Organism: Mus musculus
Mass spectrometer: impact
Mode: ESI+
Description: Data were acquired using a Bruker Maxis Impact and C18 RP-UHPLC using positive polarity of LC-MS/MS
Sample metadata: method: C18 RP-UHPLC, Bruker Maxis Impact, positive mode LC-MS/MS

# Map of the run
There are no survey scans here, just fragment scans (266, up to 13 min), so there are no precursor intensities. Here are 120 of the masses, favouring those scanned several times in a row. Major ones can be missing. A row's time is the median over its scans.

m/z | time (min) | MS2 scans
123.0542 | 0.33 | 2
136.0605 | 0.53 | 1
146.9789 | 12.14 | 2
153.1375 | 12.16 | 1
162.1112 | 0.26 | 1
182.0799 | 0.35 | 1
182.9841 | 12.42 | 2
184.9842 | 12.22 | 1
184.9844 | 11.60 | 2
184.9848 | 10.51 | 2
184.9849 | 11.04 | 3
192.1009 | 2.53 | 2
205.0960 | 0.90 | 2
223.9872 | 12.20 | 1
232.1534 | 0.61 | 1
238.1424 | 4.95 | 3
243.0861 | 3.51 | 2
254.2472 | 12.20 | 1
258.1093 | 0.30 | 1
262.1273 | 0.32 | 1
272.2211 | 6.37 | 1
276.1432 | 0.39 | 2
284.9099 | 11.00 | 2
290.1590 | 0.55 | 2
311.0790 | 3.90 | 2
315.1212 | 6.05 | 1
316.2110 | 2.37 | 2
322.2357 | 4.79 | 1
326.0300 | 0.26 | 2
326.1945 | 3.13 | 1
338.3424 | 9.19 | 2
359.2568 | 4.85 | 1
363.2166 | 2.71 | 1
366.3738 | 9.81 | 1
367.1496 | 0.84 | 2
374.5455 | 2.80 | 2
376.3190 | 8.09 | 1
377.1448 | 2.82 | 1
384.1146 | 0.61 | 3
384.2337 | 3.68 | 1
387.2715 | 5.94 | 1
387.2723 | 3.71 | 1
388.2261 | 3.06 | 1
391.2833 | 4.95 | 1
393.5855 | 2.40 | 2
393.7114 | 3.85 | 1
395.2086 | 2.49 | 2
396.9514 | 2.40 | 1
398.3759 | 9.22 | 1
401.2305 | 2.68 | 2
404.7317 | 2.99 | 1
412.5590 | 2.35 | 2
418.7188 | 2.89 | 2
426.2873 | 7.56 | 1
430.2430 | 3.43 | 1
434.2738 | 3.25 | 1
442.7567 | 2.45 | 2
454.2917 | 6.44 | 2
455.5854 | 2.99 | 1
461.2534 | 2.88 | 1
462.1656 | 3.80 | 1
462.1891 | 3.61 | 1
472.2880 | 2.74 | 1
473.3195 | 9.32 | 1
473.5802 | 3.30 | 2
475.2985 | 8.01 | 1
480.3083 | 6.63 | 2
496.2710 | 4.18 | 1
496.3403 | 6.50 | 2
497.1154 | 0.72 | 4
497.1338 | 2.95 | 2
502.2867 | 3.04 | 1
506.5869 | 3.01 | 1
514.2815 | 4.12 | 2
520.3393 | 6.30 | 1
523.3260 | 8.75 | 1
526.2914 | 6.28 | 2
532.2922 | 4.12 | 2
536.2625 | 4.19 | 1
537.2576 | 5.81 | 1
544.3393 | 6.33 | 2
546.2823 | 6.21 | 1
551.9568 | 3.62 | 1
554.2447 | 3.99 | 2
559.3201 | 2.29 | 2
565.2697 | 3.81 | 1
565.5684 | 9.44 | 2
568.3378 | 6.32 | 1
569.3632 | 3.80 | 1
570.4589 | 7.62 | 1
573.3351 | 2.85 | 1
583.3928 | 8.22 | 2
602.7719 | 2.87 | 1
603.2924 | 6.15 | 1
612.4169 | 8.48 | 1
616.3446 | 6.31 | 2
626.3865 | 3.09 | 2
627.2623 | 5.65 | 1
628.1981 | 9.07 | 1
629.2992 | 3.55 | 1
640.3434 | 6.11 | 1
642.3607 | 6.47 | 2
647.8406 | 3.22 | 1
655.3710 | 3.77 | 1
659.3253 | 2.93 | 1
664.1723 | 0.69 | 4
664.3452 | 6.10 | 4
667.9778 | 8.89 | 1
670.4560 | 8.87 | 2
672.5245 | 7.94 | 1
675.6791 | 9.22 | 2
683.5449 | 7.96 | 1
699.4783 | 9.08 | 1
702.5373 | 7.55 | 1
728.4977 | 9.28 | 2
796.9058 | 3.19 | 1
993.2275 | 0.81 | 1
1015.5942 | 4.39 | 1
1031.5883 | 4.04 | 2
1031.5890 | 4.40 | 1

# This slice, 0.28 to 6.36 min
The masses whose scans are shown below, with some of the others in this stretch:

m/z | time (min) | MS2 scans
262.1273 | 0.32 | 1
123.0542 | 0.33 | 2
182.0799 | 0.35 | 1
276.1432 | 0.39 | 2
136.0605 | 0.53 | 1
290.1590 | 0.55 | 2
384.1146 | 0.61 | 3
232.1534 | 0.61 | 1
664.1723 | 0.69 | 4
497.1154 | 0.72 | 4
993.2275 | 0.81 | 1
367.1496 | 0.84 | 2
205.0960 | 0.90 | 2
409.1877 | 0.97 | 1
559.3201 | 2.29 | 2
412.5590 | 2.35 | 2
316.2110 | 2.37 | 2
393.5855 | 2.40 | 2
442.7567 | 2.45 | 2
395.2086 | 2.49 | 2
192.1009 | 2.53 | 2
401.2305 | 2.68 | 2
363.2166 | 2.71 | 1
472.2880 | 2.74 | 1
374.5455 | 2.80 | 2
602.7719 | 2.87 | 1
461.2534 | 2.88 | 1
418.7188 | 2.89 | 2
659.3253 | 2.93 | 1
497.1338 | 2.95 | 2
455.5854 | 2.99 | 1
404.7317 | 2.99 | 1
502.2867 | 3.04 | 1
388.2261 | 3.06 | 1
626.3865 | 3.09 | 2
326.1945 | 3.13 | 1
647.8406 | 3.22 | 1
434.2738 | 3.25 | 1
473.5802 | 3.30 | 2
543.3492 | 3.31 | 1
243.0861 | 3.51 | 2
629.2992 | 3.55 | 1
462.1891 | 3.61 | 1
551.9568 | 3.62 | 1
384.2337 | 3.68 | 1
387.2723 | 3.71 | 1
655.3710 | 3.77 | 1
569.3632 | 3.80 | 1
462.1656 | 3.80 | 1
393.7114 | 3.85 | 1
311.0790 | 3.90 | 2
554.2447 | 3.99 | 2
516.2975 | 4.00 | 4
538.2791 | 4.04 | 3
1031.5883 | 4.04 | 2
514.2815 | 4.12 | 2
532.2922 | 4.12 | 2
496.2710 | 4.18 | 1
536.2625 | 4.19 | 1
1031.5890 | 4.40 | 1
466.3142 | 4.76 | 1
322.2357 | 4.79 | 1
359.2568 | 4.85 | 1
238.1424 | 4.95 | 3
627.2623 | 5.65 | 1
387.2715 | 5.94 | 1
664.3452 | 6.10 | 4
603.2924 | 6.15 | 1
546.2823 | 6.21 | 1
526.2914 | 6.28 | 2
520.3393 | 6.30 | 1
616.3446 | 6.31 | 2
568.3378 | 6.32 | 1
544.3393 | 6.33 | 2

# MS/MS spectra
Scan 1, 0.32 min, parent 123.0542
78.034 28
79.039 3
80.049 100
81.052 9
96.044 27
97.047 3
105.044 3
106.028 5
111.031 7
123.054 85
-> Ion formula C6H7N2O+; adduct and structure open. Class: Pyridines and derivatives.
Peak assignments:
  m/z 78.034 C5H4N+ loss of CH3NO
  m/z 80.049 C5H6N+ loss of HNCO
  m/z 96.044 C5H6NO+ loss of HCN
  m/z 106.028 C6H4NO+ loss of NH3
  m/z 123.054 precursor

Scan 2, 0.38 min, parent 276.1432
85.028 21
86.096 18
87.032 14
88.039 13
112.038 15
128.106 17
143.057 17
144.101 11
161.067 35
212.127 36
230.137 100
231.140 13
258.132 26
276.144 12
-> Ion formula C12H22NO6+; adduct and structure open. Class: Carboxylic acids and derivatives.
Peak assignments:
  m/z 85.028 C4H5O2+
  m/z 86.096 C5H12N+
  m/z 88.039 C3H6NO2+
  m/z 112.038 C5H6NO2+
  m/z 128.106 C7H14NO+
  m/z 144.101 C7H14NO2+
  m/z 212.127 C11H18NO3+ loss of CH2O2 + H2O
  m/z 230.137 C11H20NO4+ loss of CH2O2
  m/z 258.132 C12H20NO5+ loss of H2O
  m/z 276.144 precursor

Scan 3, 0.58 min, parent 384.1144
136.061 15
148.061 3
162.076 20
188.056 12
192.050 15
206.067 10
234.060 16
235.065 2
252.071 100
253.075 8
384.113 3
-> S-N6-succinyladenosine, C14H17N5O8, [M+H]+, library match (level 2). SMILES O=C(O)CC(Nc1ncnc2c1ncn2C1OC(CO)C(O)C1O)C(=O)O. Class: Nucleosides, nucleotides, and analogues / Purine nucleosides.
Peak assignments:
  m/z 136.061 C5H6N5+ protonated adenine
  m/z 148.061 C6H6N5+
  m/z 188.056 C8H6N5O+
  m/z 252.071 C9H10N5O4+
  m/z 384.113 precursor

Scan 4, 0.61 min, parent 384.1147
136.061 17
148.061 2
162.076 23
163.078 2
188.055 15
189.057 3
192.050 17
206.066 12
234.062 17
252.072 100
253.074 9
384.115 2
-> Neutral formula C14H17N5O8 ([M+H]+); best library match S-N6-succinyladenosine, SMILES O=C(O)CC(Nc1ncnc2c1ncn2C1OC(CO)C(O)C1O)C(=O)O. Compound class: Purine nucleosides.
Peak assignments:
  m/z 136.061 C5H6N5+ protonated adenine
  m/z 148.061 C6H6N5+
  m/z 188.055 C8H6N5O+
  m/z 206.066 C8H8N5O2+
  m/z 252.072 C9H10N5O4+
  m/z 384.115 precursor

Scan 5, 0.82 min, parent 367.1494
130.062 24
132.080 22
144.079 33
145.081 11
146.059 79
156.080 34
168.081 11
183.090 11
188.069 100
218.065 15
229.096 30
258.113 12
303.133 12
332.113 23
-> Level 3: C17H22N2O7 | [M+H]+ | 1-beta-D-Glucopyranosyl-L-tryptophan or isomer | NC(Cc1cn(C2OC(CO)C(O)C(O)C2O)c2ccccc12)C(=O)O. Belongs to Nucleosides, nucleotides, and analogues > Nucleoside and nucleotide analogues.
Peak assignments:
  m/z 132.080 C9H10N+
  m/z 144.079 C10H10N+
  m/z 146.059 C9H8NO+
  m/z 156.080 C11H10N+
  m/z 168.081 C12H10N+
  m/z 183.090 C12H11N2+
  m/z 188.069 C11H10NO2+
  m/z 218.065 C8H12NO6+
  m/z 229.096 C13H13N2O2+
  m/z 303.133 C16H19N2O4+ loss of CH2O2 + H2O

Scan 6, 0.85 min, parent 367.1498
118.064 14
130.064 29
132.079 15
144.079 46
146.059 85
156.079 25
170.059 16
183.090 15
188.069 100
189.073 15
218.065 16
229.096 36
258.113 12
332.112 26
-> [M+H]+ of 1-beta-D-Glucopyranosyl-L-tryptophan (C17H22N2O7); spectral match. NC(Cc1cn(C2OC(CO)C(O)C(O)C2O)c2ccccc12)C(=O)O. (Nucleoside and nucleotide analogues).
Peak assignments:
  m/z 118.064 C8H8N+
  m/z 130.064 C9H8N+ indolylmethyl (quinolinium)
  m/z 132.079 C9H10N+
  m/z 144.079 C10H10N+
  m/z 146.059 C9H8NO+
  m/z 156.079 C11H10N+
  m/z 170.059 C11H8NO+
  m/z 183.090 C12H11N2+
  m/z 188.069 C11H10NO2+
  m/z 218.065 C8H12NO6+
  m/z 229.096 C13H13N2O2+
  m/z 332.112 C17H18NO6+ loss of H2O + NH3

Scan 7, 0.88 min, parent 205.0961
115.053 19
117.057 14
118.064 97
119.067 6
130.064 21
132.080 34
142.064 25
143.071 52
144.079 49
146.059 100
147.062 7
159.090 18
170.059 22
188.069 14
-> [M+H]+ of Tryptophan (C11H12N2O2); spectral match. c1cccc2c(CC(N)C(=O)O)c[nH]c12. Class: Indoles and derivatives.
Peak assignments:
  m/z 115.053 C9H7+ loss of C2H6N2O2
  m/z 118.064 C8H8N+ loss of C3H5NO2
  m/z 130.064 C9H8N+ indolylmethyl (quinolinium)
  m/z 132.080 C9H10N+ loss of C2H3NO2
  m/z 142.064 C10H8N+ loss of CH5NO2
  m/z 144.079 C10H10N+ loss of CH3NO2
  m/z 146.059 C9H8NO+ loss of C2H5NO
  m/z 159.090 C10H11N2+ tryptophan immonium
  m/z 170.059 C11H8NO+ loss of H2O + NH3
  m/z 188.069 C11H10NO2+ loss of NH3

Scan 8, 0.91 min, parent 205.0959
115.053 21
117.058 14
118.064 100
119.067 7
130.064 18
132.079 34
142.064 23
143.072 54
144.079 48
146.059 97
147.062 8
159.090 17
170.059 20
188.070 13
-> Neutral formula C11H12N2O2 ([M+H]+); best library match Tryptophan, SMILES NC(Cc1c[nH]c2ccccc12)C(=O)O. Class: Indoles and derivatives.
Peak assignments:
  m/z 115.053 C9H7+ loss of C2H6N2O2
  m/z 118.064 C8H8N+ loss of C3H5NO2
  m/z 130.064 C9H8N+ indolylmethyl (quinolinium)
  m/z 132.079 C9H10N+ loss of C2H3NO2
  m/z 142.064 C10H8N+ loss of CH5NO2
  m/z 144.079 C10H10N+ loss of CH3NO2
  m/z 146.059 C9H8NO+ loss of C2H5NO
  m/z 159.090 C10H11N2+ tryptophan immonium
  m/z 170.059 C11H8NO+ loss of H2O + NH3
  m/z 188.070 C11H10NO2+ loss of NH3

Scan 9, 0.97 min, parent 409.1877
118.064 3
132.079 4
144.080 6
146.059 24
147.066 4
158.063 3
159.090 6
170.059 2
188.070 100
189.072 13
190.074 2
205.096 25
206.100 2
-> Elutes with scan 7, and the two masses fit one molecule, C11H12N2O2, as [M+H]+ there and [2M+H]+ here. That would make the ion C22H25N4O4+.
Peak assignments:
  m/z 144.080 C10H10N+
  m/z 146.059 C9H8NO+
  m/z 159.090 C10H11N2+
  m/z 188.070 C11H10NO2+
  m/z 205.096 C11H13N2O2+

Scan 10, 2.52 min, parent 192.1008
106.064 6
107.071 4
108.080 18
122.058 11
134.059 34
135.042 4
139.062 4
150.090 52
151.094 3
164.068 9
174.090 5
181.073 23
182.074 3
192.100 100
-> Ion formula C11H14NO2+; adduct and structure open. Class: Pyridines and derivatives.
Peak assignments:
  m/z 106.064 C7H8N+ loss of C4H6O2
  m/z 108.080 C7H10N+ loss of C4H4O2
  m/z 122.058 C7H8NO+ loss of C4H6O
  m/z 134.059 C8H8NO+ loss of C3H6O
  m/z 135.042 C8H7O2+ loss of C3H7N
  m/z 150.090 C9H12NO+ loss of C2H2O
  m/z 164.068 C9H10NO2+ loss of C2H4
  m/z 174.090 C11H12NO+ loss of H2O
  m/z 192.100 precursor

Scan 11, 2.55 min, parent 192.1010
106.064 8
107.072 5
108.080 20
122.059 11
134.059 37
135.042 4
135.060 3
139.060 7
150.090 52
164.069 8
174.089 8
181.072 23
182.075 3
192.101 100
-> Ion formula C11H14NO2+; adduct and structure open. Class: Pyridines and derivatives.
Peak assignments:
  m/z 106.064 C7H8N+ loss of C4H6O2
  m/z 108.080 C7H10N+ loss of C4H4O2
  m/z 122.059 C7H8NO+ loss of C4H6O
  m/z 134.059 C8H8NO+ loss of C3H6O
  m/z 135.042 C8H7O2+ loss of C3H7N
  m/z 150.090 C9H12NO+ loss of C2H2O
  m/z 164.069 C9H10NO2+ loss of C2H4
  m/z 174.089 C11H12NO+ loss of H2O
  m/z 192.101 precursor

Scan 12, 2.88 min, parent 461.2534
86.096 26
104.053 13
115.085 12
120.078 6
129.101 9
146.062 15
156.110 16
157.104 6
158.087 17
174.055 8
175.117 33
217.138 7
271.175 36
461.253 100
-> Ion C19H37N6O5S+, likely [M+H]+ of C19H36N6O5S; structure open. Class: Polypeptides.
Peak assignments:
  m/z 86.096 C5H12N+
  m/z 104.053 C4H10NS+
  m/z 115.085 C5H11N2O+
  m/z 129.101 C6H13N2O+
  m/z 146.062 C6H12NOS+
  m/z 157.104 C9H17S+
  m/z 174.055 C10H8NO2+
  m/z 175.117 C6H15N4O2+
  m/z 217.138 C7H17N6O2+
  m/z 271.175 C12H23N4O3+
  m/z 461.253 precursor

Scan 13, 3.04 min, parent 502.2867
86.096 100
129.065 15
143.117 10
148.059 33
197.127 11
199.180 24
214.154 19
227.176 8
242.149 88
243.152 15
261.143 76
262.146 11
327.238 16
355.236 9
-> Ion C22H40N5O8+, likely [M+H]+ of C22H39N5O8; structure open. Class: Polypeptides.
Peak assignments:
  m/z 86.096 C5H12N+
  m/z 129.065 C5H9N2O2+
  m/z 143.117 C7H15N2O+
  m/z 148.059 C5H10NO4+
  m/z 197.127 C10H17N2O2+
  m/z 199.180 C11H23N2O+
  m/z 214.154 C10H20N3O2+
  m/z 227.176 C17H23+
  m/z 242.149 C11H20N3O3+
  m/z 261.143 C11H21N2O5+

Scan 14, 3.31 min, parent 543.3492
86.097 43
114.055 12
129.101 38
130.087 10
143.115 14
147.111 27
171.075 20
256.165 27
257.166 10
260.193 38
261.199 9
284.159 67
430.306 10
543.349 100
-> Ion C25H47N6O7+, likely [M+H]+ of C25H46N6O7; structure open. Class: Polypeptides.
Peak assignments:
  m/z 86.097 C5H12N+
  m/z 114.055 C5H8NO2+
  m/z 129.101 C6H13N2O+
  m/z 147.111 C6H15N2O2+
  m/z 171.075 C7H11N2O3+
  m/z 284.159 C13H22N3O4+
  m/z 543.349 precursor

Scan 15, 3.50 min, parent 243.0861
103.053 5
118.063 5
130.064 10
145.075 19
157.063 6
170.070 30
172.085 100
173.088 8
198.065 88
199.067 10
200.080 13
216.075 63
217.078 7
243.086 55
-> lumichrome, C12H10N4O2, [M+H]+, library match (level 2). SMILES Cc1cc2nc3[nH]c(=O)[nH]c(=O)c3nc2cc1C. (Organoheterocyclic compounds / Pteridines and derivatives).
Peak assignments:
  m/z 103.053 C8H7+
  m/z 130.064 C9H8N+
  m/z 145.075 C9H9N2+ loss of C3H2N2O2
  m/z 170.070 C10H8N3+ loss of C2H3NO2
  m/z 172.085 C10H10N3+ loss of C2HNO2
  m/z 198.065 C11H8N3O+ loss of CH3NO
  m/z 200.080 C11H10N3O+ loss of HNCO
  m/z 216.075 C11H10N3O2+ loss of HCN
  m/z 243.086 precursor

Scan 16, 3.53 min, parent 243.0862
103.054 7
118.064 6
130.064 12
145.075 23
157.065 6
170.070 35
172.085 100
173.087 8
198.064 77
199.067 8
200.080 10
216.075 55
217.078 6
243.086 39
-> Putatively lumichrome (C12H10N4O2, [M+H]+): Cc1cc2nc3[nH]c(=O)[nH]c(=O)c3nc2cc1C. (Organoheterocyclic compounds / Pteridines and derivatives).
Peak assignments:
  m/z 103.054 C8H7+
  m/z 118.064 C8H8N+
  m/z 130.064 C9H8N+
  m/z 145.075 C9H9N2+ loss of C3H2N2O2
  m/z 170.070 C10H8N3+ loss of C2H3NO2
  m/z 172.085 C10H10N3+ loss of C2HNO2
  m/z 198.064 C11H8N3O+ loss of CH3NO
  m/z 200.080 C11H10N3O+ loss of HNCO
  m/z 216.075 C11H10N3O2+ loss of HCN
  m/z 243.086 precursor

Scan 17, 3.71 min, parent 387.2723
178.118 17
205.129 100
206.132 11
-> Ion formula C20H36N4NaO2+; adduct and structure open.
Peak assignments:
  m/z 178.118 C9H17NNaO+
  m/z 205.129 C10H18N2NaO+

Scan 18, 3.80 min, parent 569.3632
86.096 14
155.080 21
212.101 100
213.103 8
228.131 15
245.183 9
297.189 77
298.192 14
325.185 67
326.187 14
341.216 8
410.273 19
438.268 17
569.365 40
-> Ion C27H49N6O7+, likely [M+H]+ of C27H48N6O7; structure open. Class: Polypeptides.
Peak assignments:
  m/z 86.096 C5H12N+
  m/z 155.080 C7H11N2O2+
  m/z 212.101 C9H14N3O3+
  m/z 325.185 C15H25N4O4+
  m/z 341.216 C16H29N4O4+
  m/z 569.365 precursor

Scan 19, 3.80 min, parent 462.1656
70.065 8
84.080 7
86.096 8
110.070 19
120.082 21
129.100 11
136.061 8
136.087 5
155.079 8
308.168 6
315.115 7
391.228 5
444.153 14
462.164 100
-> Precursor ion composition C23H21FN7O3+; no structure assigned.
Peak assignments:
  m/z 70.065 C4H8N+
  m/z 84.080 C5H10N+
  m/z 86.096 C5H12N+
  m/z 110.070 C5H8N3+
  m/z 120.082 C5H11FNO+
  m/z 129.100 C6H13N2O+
  m/z 136.087 C4H11FN3O+
  m/z 155.079 C7H11N2O2+
  m/z 444.153 C23H19FN7O2+ loss of H2O
  m/z 462.164 precursor

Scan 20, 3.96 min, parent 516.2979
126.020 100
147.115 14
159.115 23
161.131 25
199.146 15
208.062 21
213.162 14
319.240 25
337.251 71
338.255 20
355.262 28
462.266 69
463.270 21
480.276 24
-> Ion C26H46NO7S+, likely [M+H]+ of C26H45NO7S; structure open. Class: Steroids and steroid derivatives.
Peak assignments:
  m/z 126.020 C2H8NO3S+
  m/z 147.115 C11H15+
  m/z 159.115 C12H15+
  m/z 161.131 C12H17+
  m/z 199.146 C15H19+
  m/z 208.062 C7H14NO4S+
  m/z 213.162 C16H21+
  m/z 462.266 C26H40NO4S+ loss of 3 H2O
  m/z 480.276 C26H42NO5S+ loss of 2 H2O

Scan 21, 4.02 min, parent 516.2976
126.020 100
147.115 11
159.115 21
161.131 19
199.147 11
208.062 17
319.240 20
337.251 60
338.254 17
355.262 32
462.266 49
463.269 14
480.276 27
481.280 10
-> Putatively taurohyocholic acid (C26H45NO7S, [M+H]+): CC(CCC(=O)NCCS(=O)(=O)O)C1CCC2C3C(O)C(O)C4CC(O)CCC4(C)C3CCC12C. (Lipids and lipid-like molecules > Steroids and steroid derivatives).
Peak assignments:
  m/z 126.020 C2H8NO3S+
  m/z 147.115 C11H15+
  m/z 159.115 C12H15+
  m/z 161.131 C12H17+
  m/z 199.147 C15H19+
  m/z 208.062 C7H14NO4S+
  m/z 462.266 C26H40NO4S+ loss of 3 H2O
  m/z 480.276 C26H42NO5S+ loss of 2 H2O

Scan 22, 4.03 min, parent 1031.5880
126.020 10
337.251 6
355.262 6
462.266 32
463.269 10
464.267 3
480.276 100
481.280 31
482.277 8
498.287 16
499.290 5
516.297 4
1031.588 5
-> Ion formula C52H91N2O14S2+; adduct and structure open. Class: Steroids and steroid derivatives.
Peak assignments:
  m/z 126.020 C2H8NO3S+
  m/z 1031.588 precursor

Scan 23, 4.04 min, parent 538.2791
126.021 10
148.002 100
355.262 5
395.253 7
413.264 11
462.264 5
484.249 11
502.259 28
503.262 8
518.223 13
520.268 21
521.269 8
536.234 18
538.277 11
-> Appears at about the same time as scan 21, and together they fit one molecule, C26H45NO7S, as [M+H]+ there and [M+Na]+ here. The ion is then C26H45NNaO7S+.
Peak assignments:
  m/z 126.021 C2H8NO3S+
  m/z 520.268 C26H43NNaO6S+ loss of H2O
  m/z 538.277 precursor

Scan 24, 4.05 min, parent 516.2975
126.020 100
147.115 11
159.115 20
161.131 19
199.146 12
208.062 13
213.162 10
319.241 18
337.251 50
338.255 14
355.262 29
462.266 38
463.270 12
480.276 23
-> C26H45NO7S, seen as [M+H]+. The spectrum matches taurohyocholic acid, CC(CCC(=O)NCCS(=O)(=O)O)C1CCC2C3C(O)C(O)C4CC(O)CCC4(C)C3CCC12C (MSI level 2). Belongs to Lipids and lipid-like molecules / Steroids and steroid derivatives.
Peak assignments:
  m/z 126.020 C2H8NO3S+
  m/z 147.115 C11H15+
  m/z 159.115 C12H15+
  m/z 161.131 C12H17+
  m/z 199.146 C15H19+
  m/z 208.062 C7H14NO4S+
  m/z 213.162 C16H21+
  m/z 462.266 C26H40NO4S+ loss of 3 H2O
  m/z 480.276 C26H42NO5S+ loss of 2 H2O

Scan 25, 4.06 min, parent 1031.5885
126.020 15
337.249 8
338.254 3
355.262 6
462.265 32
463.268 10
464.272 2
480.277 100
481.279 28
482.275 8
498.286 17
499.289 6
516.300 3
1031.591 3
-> Ion formula C52H91N2O14S2+; adduct and structure open. Class: Steroids and steroid derivatives.
Peak assignments:
  m/z 126.020 C2H8NO3S+
  m/z 1031.591 precursor

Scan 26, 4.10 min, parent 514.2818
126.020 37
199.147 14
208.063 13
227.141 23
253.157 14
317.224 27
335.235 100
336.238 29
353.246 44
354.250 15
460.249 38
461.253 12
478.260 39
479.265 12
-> Likely 7-oxo-taurodeoxycholate, CC(CCC(=O)NCCS(=O)(=O)O)C1CCC2C3C(=O)CC4CC(O)CCC4(C)C3CC(O)C12C (C26H43NO7S, [M+H]+). Class: Steroids and steroid derivatives.
Possible structures for C26H43NO7S [M+H]+ (probability):
  0.70 7-oxo-taurodeoxycholate, CC(CCC(=O)NCCS(=O)(=O)O)C1CCC2C3C(=O)CC4CC(O)CCC4(C)C3CC(O)C12C
  0.30 something else
Peak assignments:
  m/z 126.020 C2H8NO3S+
  m/z 199.147 C15H19+
  m/z 208.063 C7H14NO4S+
  m/z 227.141 C16H19O+
  m/z 253.157 C18H21O+
  m/z 317.224 C24H29+
  m/z 460.249 C26H38NO4S+ loss of 3 H2O
  m/z 478.260 C26H40NO5S+ loss of 2 H2O

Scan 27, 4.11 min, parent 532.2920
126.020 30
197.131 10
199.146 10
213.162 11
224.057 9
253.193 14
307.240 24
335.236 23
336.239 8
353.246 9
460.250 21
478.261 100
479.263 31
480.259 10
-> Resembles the [M+H]+ spectrum of a known compound (CC(CCC(O)C(C)C(=O)NCCS(=O)(=O)O)C1CCC2C3C(O)CC4CC(O)CCC4(C)C3CC(O)C12C, m/z 574.3408); the precursor differs by -C3H6. Formula C26H45NO8S, [M+H]+. The scaffold is a hypothesis.
Peak assignments:
  m/z 126.020 C2H8NO3S+
  m/z 197.131 C15H17+
  m/z 199.146 C15H19+
  m/z 213.162 C16H21+
  m/z 253.193 C19H25+
  m/z 307.240 C23H31+
  m/z 460.250 C26H38NO4S+
  m/z 478.261 C26H40NO5S+ loss of 3 H2O
  m/z 480.259 C22H42NO8S+ loss of C4H4

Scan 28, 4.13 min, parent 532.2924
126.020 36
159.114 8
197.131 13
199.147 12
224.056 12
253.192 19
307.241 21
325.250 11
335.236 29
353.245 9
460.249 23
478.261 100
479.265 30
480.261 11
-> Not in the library, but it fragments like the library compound (CC(CCC(O)C(C)C(=O)NCCS(=O)(=O)O)C1CCC2C3C(O)CC4CC(O)CCC4(C)C3CC(O)C12C) offset by -42.0470 = -C3H6. Likely C26H45NO8S, observed as [M+H]+. Treat the relationship as a lead only.
Peak assignments:
  m/z 126.020 C2H8NO3S+
  m/z 159.114 C12H15+
  m/z 197.131 C15H17+
  m/z 199.147 C15H19+
  m/z 253.192 C19H25+
  m/z 353.245 C24H33O2+
  m/z 460.249 C26H38NO4S+
  m/z 478.261 C26H40NO5S+ loss of 3 H2O
  m/z 480.261 C22H42NO8S+ loss of C4H4

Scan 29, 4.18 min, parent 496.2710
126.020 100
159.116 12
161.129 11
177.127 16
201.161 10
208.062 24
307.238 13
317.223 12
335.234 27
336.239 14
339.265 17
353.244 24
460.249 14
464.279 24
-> Appears at about the same time as scan 26, and together they fit one molecule, C26H43NO7S, as [M+H]+ there and [M+H-H2O]+ here. That would make the ion C26H42NO6S+.
Peak assignments:
  m/z 126.020 C2H8NO3S+
  m/z 159.116 C12H15+
  m/z 177.127 C12H17O+
  m/z 201.161 C15H21+
  m/z 208.062 C7H14NO4S+
  m/z 307.238 C23H31+
  m/z 317.223 C24H29+
  m/z 335.234 C24H31O+
  m/z 353.244 C24H33O2+
  m/z 460.249 C26H38NO4S+ loss of 2 H2O

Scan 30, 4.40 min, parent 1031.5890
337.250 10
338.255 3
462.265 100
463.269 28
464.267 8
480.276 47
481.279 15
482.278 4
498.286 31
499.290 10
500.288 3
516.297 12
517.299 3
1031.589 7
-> Ion formula C52H91N2O14S2+; adduct and structure open. Class: Steroids and steroid derivatives.

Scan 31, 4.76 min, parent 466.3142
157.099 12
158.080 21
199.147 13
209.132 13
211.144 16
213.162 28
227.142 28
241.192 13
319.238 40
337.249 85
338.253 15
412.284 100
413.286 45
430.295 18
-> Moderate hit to glycocholic acid, CC(CCC(=O)NCC(=O)O)C1CCC2C3C(O)CC4CC(O)CCC4(C)C3CC(O)C12C; C26H43NO6 as [M+H]+. The formula is firmer than the structure. Ambiguous: glycohyocholic acid (CC(CCC(=O)NCC(=O)O)C1CCC2C3C(O)C(O)C4CC(O)CCC4(C)C3CCC12C) fits too. Belongs to Steroids and steroid derivatives.
Peak assignments:
  m/z 157.099 C12H13+
  m/z 158.080 C7H12NO3+
  m/z 199.147 C15H19+
  m/z 209.132 C16H17+
  m/z 213.162 C16H21+
  m/z 227.142 C16H19O+
  m/z 241.192 C18H25+
  m/z 319.238 C24H31+
  m/z 337.249 C24H33O+
  m/z 412.284 C26H38NO3+ loss of 3 H2O

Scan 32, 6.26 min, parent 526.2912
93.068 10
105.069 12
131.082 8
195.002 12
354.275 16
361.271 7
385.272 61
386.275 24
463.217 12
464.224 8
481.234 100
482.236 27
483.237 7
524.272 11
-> Level 3: LPE 22:6 | C27H44NO7P | [M+H]+. The chain is known only by its carbons and double bonds.
Peak assignments:
  m/z 93.068 C7H9+
  m/z 105.069 C8H9+
  m/z 195.002 C5H8O6P+
  m/z 361.271 C23H37O3+
  m/z 385.272 C25H37O3+
  m/z 463.217 C25H36O6P+
  m/z 481.234 C25H38O7P+ loss of C2H7N

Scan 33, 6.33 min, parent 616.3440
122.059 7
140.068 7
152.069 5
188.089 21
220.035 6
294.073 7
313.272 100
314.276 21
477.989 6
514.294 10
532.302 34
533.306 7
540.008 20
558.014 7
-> Ion C27H55NO12P+, likely [M+H]+ of C27H54NO12P; structure open. Class: Glycerophospholipids.
Possible structures for C27H54NO12P [M+H]+ (probability):
  0.41 CCCCCCCCCCCCCCCC(=O)OCC(O)COP(=O)(O)OCCNCC1(O)OCC(O)C(O)C1O
  0.13 CCCCCCCCCCCCCCCC(=O)OC(CO)COP(=O)(O)OCCNCC1(O)OCC(O)C(O)C1O
  0.46 something else
Peak assignments:
  m/z 122.059 C7H8NO+
  m/z 152.069 C8H10NO2+
  m/z 188.089 C8H14NO4+
  m/z 220.035 C7H11NO5P+
  m/z 313.272 C19H37O3+
  m/z 532.302 C26H47NO8P+

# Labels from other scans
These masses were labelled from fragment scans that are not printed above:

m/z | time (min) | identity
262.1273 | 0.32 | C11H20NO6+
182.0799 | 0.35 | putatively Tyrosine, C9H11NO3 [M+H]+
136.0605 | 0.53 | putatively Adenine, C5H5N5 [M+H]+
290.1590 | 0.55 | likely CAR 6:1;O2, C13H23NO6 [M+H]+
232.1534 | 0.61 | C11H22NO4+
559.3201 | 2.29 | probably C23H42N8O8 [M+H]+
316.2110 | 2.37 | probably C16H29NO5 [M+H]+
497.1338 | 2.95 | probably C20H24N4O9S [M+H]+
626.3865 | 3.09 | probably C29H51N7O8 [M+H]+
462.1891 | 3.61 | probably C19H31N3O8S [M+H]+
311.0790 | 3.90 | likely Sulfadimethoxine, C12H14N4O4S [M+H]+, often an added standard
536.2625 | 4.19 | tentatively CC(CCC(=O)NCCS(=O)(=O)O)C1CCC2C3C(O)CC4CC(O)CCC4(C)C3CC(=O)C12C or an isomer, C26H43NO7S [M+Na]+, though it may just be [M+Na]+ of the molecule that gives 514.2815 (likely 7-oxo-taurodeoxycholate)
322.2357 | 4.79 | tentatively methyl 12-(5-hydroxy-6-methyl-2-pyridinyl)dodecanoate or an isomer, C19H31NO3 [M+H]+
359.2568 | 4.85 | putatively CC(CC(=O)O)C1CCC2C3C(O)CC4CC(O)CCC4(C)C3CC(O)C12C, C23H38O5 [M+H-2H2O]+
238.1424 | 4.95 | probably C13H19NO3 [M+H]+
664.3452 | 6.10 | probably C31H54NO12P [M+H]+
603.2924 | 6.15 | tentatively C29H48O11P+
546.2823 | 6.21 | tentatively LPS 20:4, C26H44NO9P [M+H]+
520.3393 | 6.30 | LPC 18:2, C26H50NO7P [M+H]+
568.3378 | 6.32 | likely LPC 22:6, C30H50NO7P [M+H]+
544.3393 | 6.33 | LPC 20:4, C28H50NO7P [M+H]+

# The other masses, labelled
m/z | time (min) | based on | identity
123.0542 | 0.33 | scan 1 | C6H7N2O+
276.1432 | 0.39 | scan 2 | C12H22NO6+
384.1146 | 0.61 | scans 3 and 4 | putatively S-N6-succinyladenosine, C14H17N5O8 [M+H]+
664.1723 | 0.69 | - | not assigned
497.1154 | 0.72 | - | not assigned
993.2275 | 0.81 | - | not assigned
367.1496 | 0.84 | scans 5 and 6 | putatively 1-beta-D-Glucopyranosyl-L-tryptophan, C17H22N2O7 [M+H]+
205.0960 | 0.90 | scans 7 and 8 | putatively Tryptophan, C11H12N2O2 [M+H]+
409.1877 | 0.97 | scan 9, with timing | probably [2M+H]+ of the molecule that gives 205.0960 (putatively Tryptophan)
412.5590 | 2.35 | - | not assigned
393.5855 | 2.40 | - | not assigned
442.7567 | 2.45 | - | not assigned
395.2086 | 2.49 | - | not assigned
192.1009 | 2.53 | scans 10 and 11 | C11H14NO2+
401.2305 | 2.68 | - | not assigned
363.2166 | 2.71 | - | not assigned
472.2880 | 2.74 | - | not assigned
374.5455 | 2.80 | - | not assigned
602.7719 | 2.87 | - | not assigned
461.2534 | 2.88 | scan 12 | probably C19H36N6O5S [M+H]+
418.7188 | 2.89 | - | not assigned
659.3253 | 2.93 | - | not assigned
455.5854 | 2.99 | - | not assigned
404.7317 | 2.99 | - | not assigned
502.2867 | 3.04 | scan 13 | probably C22H39N5O8 [M+H]+
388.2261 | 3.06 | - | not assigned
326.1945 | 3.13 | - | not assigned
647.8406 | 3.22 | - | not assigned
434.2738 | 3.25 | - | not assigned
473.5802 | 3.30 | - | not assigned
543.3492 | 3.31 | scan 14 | probably C25H46N6O7 [M+H]+
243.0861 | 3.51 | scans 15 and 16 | putatively lumichrome, C12H10N4O2 [M+H]+
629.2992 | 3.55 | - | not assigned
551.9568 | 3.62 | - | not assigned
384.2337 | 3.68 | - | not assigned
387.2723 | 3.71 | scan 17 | C20H36N4NaO2+
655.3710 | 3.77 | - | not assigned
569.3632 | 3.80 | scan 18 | probably C27H48N6O7 [M+H]+
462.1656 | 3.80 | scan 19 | C23H21FN7O3+
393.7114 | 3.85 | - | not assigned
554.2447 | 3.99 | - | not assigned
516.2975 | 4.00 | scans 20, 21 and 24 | putatively taurohyocholic acid, C26H45NO7S [M+H]+
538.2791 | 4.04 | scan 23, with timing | probably [M+Na]+ of the molecule that gives 516.2975 (putatively taurohyocholic acid)
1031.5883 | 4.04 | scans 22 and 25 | C52H91N2O14S2+
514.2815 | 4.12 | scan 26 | likely 7-oxo-taurodeoxycholate, C26H43NO7S [M+H]+
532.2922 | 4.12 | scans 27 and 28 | probably C26H45NO8S [M+H]+
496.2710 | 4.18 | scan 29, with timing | probably [M+H-H2O]+ of the molecule that gives 514.2815 (likely 7-oxo-taurodeoxycholate)
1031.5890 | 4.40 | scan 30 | C52H91N2O14S2+
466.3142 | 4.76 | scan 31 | tentatively glycocholic acid or an isomer, C26H43NO6 [M+H]+
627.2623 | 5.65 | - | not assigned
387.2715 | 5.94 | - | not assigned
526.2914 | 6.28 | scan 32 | LPE 22:6, C27H44NO7P [M+H]+
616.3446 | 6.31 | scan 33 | probably C27H54NO12P [M+H]+

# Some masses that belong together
- At 0.90 min, 2 masses probably come from one molecule, putatively Tryptophan (C11H12N2O2): 205.0960 [M+H]+ and 409.1877 [2M+H]+.
- At 4.00 min, 2 masses probably come from one molecule, putatively taurohyocholic acid (C26H45NO7S): 516.2975 [M+H]+ and 538.2791 [M+Na]+.
- At 4.12 min, 2 masses probably come from one molecule, likely 7-oxo-taurodeoxycholate (C26H43NO7S): 514.2815 [M+H]+ and 496.2710 [M+H-H2O]+.